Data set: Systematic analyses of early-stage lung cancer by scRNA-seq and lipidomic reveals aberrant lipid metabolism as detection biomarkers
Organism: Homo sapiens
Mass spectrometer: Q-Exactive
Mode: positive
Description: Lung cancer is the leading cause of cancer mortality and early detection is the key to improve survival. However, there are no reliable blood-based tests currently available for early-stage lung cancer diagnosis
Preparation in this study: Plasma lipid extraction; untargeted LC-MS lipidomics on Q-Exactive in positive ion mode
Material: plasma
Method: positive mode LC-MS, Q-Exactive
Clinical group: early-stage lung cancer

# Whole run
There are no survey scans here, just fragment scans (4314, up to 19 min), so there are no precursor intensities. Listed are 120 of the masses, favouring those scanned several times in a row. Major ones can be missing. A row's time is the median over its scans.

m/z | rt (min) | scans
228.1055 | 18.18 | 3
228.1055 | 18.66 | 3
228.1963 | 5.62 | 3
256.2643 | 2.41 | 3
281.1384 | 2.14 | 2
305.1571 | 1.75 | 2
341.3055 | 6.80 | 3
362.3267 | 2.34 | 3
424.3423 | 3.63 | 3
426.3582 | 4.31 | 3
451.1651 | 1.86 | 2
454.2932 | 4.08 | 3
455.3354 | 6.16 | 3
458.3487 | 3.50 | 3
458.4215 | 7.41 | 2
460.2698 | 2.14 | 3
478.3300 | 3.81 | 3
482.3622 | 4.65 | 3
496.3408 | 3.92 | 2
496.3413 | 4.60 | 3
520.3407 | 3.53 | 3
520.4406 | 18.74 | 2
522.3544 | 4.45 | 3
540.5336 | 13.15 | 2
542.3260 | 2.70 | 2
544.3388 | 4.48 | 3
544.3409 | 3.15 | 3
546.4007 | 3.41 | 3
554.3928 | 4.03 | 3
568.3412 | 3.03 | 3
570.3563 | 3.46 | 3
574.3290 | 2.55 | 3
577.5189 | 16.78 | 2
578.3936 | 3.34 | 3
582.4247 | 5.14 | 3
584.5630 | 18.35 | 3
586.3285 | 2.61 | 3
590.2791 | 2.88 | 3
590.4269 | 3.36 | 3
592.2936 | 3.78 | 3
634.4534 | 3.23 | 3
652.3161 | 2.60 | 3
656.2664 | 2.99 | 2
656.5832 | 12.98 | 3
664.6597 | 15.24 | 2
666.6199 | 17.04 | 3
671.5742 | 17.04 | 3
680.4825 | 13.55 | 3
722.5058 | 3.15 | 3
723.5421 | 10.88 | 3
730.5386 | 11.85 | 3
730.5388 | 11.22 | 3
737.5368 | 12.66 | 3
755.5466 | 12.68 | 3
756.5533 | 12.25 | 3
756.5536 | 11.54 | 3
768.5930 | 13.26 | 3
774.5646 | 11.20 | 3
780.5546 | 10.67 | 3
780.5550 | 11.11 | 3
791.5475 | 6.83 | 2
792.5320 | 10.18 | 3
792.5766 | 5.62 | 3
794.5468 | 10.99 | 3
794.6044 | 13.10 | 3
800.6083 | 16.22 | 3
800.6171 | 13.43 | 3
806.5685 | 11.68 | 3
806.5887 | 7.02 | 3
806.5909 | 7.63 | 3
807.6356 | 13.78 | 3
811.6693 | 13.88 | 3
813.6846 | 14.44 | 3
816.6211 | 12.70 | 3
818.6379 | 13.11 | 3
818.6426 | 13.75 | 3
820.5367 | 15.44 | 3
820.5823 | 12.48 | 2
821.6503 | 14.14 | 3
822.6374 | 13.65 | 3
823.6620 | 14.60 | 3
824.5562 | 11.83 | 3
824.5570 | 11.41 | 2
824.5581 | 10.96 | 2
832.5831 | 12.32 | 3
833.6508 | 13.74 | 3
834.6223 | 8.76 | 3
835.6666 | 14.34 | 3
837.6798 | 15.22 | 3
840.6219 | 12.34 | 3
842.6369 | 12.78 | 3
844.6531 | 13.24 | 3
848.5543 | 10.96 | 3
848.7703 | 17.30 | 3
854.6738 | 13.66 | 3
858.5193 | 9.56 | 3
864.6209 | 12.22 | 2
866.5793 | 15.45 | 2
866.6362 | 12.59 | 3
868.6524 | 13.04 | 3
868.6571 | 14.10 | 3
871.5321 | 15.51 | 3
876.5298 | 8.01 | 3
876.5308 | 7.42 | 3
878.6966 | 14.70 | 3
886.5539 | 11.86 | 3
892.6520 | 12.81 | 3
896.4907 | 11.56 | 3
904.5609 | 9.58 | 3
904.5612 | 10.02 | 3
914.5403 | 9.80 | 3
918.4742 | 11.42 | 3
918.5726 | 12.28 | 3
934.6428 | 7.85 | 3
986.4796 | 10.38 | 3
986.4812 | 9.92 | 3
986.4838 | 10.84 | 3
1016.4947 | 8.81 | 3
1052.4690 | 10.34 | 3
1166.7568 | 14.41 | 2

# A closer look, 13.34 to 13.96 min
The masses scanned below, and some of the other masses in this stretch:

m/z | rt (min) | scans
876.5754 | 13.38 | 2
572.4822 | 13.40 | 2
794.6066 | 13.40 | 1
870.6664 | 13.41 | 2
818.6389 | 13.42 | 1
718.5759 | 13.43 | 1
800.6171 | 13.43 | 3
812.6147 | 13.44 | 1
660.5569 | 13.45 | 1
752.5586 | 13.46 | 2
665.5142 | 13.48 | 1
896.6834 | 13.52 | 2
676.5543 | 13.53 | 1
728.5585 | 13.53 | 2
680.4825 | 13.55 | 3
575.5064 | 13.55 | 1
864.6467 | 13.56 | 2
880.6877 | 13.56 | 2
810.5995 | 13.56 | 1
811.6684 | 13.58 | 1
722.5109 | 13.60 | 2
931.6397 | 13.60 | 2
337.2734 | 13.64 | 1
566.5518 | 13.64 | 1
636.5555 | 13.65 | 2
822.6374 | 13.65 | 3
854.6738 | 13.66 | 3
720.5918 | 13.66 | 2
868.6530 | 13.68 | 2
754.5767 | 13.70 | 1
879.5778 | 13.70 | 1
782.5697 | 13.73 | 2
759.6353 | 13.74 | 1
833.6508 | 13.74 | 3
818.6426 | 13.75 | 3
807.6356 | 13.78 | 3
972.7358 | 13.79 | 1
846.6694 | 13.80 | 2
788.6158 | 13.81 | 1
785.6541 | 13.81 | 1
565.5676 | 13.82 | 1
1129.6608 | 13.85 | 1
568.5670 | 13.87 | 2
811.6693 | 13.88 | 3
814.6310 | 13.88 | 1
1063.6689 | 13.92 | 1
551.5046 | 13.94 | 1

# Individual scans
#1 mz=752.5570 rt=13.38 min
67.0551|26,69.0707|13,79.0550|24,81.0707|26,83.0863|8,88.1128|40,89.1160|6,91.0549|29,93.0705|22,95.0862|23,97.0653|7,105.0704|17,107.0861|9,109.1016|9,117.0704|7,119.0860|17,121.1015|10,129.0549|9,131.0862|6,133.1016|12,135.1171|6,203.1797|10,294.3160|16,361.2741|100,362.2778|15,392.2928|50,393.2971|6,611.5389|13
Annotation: Fragments: 392.2928 C20H43NO4P+, 361.2741 C23H37O3+, 105.0704 C8H9+, 95.0862 C7H11+, 93.0705 C7H9+, 91.0549 C7H7+. [M+H]+ of C43H78NO7P. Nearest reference: PE O-38:5; the fit is partial.

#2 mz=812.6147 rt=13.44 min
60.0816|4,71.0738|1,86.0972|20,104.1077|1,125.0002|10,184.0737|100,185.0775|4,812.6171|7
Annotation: Level 3: PC 38:3 | C46H86NO8P | [M+H]+. Only the total of carbons and double bonds is known.

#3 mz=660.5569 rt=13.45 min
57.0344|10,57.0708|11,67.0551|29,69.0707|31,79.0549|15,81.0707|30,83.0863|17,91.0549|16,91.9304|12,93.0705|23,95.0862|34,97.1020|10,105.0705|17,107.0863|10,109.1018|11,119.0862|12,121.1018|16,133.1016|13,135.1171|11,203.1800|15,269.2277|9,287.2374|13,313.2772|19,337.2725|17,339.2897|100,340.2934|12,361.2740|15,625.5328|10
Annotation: C41H74NO5+; most likely C41H70O5 as [M+NH4]+. No structure assigned. Likely class: Glycerolipids.

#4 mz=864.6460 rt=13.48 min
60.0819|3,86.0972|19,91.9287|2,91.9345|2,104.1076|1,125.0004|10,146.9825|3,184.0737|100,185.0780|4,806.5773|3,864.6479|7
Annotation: C50H91NO8P+; most likely C50H90NO8P as [M+H]+. No structure assigned.

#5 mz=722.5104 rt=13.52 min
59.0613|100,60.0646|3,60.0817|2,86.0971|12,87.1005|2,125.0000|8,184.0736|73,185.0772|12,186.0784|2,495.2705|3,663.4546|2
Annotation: Level 4: C41H73NO7P+.

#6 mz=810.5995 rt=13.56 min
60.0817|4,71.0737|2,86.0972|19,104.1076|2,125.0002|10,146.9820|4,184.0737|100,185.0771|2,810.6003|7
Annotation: C46H85NO8P+; most likely C46H84NO8P as [M+H]+. No structure assigned. Likely class: Glycerophospholipids.

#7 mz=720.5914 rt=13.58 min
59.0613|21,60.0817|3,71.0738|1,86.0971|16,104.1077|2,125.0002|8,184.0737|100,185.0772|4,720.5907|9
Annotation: Assigned product ions: 184.0737 C5H15NO4P+, 125.0002 C2H6O4P+, 86.0971 C5H12N+. Level 3: PC O-32:0 | C40H82NO7P | [M+H]+.

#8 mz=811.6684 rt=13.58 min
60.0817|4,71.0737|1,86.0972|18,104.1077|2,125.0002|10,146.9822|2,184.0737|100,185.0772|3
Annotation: [M+H]+ of SM 42:3;O2, C47H91N2O6P (rule-based lipid annotation).

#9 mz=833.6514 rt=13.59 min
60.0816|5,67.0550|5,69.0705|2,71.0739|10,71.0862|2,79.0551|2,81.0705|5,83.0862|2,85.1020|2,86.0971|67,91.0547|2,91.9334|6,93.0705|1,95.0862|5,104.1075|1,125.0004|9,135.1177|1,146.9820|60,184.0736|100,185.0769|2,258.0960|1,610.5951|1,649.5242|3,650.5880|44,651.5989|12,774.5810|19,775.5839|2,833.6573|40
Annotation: Ion formula C47H91N2NaO6P+; adduct and structure open. Likely class: Sphingolipids.

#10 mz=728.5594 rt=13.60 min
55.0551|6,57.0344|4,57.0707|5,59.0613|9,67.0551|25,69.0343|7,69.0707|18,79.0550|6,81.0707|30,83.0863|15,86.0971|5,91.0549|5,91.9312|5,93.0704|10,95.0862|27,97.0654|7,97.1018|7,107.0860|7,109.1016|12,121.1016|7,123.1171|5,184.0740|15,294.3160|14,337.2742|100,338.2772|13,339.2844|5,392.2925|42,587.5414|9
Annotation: Ion formula C41H79NO7P+; adduct and structure open. Likely class: Glycerophospholipids.

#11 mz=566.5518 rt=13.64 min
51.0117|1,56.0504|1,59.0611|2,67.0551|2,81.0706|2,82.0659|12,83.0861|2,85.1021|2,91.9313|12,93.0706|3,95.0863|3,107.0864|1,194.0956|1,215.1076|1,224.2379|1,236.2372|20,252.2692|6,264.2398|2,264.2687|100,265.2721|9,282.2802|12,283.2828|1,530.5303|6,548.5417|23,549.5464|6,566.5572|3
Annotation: Fragments: 548.5417 C36H70NO2+, 282.2802 C18H36NO+, 264.2687 C18H34N+, 236.2372 C16H30N+. Cer 18:1;O2/18:0, C36H71NO3, [M+H]+; ceramide by its class-specific fragments.

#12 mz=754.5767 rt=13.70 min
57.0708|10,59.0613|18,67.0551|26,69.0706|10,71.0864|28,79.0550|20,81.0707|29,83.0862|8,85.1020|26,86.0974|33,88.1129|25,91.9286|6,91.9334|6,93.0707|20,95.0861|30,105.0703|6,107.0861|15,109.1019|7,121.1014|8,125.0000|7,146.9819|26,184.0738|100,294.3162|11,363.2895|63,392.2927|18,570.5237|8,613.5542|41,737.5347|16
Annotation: Ion formula C43H81NO7P+; adduct and structure open. Likely class: Glycerophospholipids.

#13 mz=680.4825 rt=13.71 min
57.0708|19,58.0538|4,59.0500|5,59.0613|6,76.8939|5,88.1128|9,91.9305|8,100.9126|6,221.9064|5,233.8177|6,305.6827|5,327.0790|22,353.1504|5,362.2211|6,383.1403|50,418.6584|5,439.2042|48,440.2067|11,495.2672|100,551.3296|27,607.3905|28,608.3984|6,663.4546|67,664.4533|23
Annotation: Assigned product ions: 663.4546 C42H64O4P+, 495.2672 C30H40O4P+, 439.2042 C26H32O4P+, 383.1403 C22H24O4P+. Ion formula C42H67NO4P+; adduct and structure open. Likely class: Organic phosphoric acids and derivatives.

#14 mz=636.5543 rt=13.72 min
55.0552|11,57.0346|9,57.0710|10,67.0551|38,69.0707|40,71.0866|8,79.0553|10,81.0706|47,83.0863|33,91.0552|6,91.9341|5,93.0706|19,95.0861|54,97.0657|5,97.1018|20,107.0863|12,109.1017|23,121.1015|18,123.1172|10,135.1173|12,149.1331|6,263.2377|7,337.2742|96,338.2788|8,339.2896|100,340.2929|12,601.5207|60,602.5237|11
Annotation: Fragment formulas: 601.5207 C39H69O4+, 339.2896 C21H39O3+, 337.2742 C21H37O3+, 95.0861 C7H11+, 81.0706 C6H9+, 69.0707 C5H9+. The fragments point to diacylglycerol: DG 18:1_18:2, C39H70O5, [M+NH4]+.

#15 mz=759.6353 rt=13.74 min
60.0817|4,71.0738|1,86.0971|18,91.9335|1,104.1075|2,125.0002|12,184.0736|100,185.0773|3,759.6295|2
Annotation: [M+H]+ of SM 38:1;O2, C43H87N2O6P (rule-based lipid annotation).

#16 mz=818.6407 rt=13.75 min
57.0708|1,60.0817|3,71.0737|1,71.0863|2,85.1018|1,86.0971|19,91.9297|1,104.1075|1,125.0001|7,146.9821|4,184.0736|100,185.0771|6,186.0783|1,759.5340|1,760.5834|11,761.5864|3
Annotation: Ion formula C47H90NNaO6P+; adduct and structure open. This ion alone may not settle the call.

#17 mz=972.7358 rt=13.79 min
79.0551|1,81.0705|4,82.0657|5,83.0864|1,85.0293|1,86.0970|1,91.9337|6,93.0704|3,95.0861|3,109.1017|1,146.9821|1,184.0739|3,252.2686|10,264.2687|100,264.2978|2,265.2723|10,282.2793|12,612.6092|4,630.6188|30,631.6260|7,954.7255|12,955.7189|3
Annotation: C54H102NO13+; most likely C54H101NO13 as [M+H]+. No structure assigned. Likely class: Sphingolipids.

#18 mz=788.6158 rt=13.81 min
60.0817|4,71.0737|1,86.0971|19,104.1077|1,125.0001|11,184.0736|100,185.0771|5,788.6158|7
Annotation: Lipid: PC 36:1 (C44H86NO8P, [M+H]+).

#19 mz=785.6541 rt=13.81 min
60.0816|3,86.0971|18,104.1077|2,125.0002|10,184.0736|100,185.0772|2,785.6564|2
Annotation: Lipid: SM 40:2;O2 (C45H89N2O6P, [M+H]+).

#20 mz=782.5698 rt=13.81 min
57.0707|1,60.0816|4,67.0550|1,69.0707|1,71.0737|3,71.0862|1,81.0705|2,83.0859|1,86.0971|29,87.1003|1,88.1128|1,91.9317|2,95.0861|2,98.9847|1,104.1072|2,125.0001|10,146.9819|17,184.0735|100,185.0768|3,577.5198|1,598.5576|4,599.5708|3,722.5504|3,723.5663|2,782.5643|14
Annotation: Ion formula C42H82NNaO8P+; adduct and structure open. Likely class: Glycerophospholipids.

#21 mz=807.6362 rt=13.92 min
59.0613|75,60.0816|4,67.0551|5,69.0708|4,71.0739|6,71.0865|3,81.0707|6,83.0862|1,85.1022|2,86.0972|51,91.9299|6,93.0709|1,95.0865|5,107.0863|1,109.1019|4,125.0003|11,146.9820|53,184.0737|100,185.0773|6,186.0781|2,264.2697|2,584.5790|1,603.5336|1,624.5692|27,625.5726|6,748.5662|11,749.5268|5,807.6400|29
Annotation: Comes out with scan 19, and the two masses fit one molecule, C45H89N2O6P, as [M+H]+ there and [M+Na]+ here. The ion is then C45H89N2NaO6P+.

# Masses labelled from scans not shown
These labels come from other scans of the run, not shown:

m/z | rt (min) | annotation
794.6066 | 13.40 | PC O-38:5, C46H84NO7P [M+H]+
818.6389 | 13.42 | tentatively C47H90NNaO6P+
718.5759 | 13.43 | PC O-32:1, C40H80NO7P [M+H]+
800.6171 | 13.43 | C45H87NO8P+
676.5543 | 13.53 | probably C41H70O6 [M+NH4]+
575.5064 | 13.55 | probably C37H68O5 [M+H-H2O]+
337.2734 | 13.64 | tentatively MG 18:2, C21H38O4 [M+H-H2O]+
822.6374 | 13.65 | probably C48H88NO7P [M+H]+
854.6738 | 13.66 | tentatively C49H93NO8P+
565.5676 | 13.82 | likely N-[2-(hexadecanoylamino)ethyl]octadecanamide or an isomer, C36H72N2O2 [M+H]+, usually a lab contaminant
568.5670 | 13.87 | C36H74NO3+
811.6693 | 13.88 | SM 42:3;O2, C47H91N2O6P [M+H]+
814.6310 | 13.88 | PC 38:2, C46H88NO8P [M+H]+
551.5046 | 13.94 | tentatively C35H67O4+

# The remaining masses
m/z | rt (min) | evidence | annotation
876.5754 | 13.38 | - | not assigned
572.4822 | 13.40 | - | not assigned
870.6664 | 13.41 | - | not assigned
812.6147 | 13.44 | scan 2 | PC 38:3, C46H86NO8P [M+H]+
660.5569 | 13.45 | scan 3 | probably C41H70O5 [M+NH4]+
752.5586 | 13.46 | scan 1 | tentatively PE O-38:5 or an isomer, C43H78NO7P [M+H]+
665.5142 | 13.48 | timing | probably [M+Na]+ of the molecule that gives 660.5569 (C41H70O5)
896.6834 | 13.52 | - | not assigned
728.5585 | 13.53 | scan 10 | C41H79NO7P+
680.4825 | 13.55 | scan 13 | C42H67NO4P+
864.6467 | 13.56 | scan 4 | probably C50H90NO8P [M+H]+
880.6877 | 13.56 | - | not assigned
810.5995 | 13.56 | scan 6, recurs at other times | probably C46H84NO8P [M+H]+ (perhaps background, or a peak's tail)
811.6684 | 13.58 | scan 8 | SM 42:3;O2, C47H91N2O6P [M+H]+
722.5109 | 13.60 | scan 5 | C41H73NO7P+
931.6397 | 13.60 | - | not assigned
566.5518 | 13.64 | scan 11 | Cer 18:1;O2/18:0, C36H71NO3 [M+H]+
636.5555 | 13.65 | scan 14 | DG 18:1_18:2, C39H70O5 [M+NH4]+
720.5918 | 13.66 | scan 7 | PC O-32:0, C40H82NO7P [M+H]+
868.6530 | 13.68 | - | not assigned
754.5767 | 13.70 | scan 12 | C43H81NO7P+
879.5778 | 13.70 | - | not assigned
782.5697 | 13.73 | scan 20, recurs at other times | C42H82NNaO8P+ (perhaps background, or a peak's tail)
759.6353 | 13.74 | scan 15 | SM 38:1;O2, C43H87N2O6P [M+H]+
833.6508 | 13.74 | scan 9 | C47H91N2NaO6P+
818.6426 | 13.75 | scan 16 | probably C47H90NNaO6P+
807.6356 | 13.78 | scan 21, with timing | probably [M+Na]+ of the molecule that gives 785.6541 (SM 40:2;O2)
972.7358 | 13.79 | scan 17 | probably C54H101NO13 [M+H]+
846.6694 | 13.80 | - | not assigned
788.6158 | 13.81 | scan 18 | PC 36:1, C44H86NO8P [M+H]+
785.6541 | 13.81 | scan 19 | SM 40:2;O2, C45H89N2O6P [M+H]+
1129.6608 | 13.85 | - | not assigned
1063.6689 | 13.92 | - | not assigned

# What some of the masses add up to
- At 13.45 min, 2 masses probably come from one molecule, C41H70O5: 660.5569 [M+NH4]+ and 665.5142 [M+Na]+.
- At 13.81 min, 2 masses probably come from one molecule, SM 40:2;O2 (C45H89N2O6P): 785.6541 [M+H]+ and 807.6356 [M+Na]+.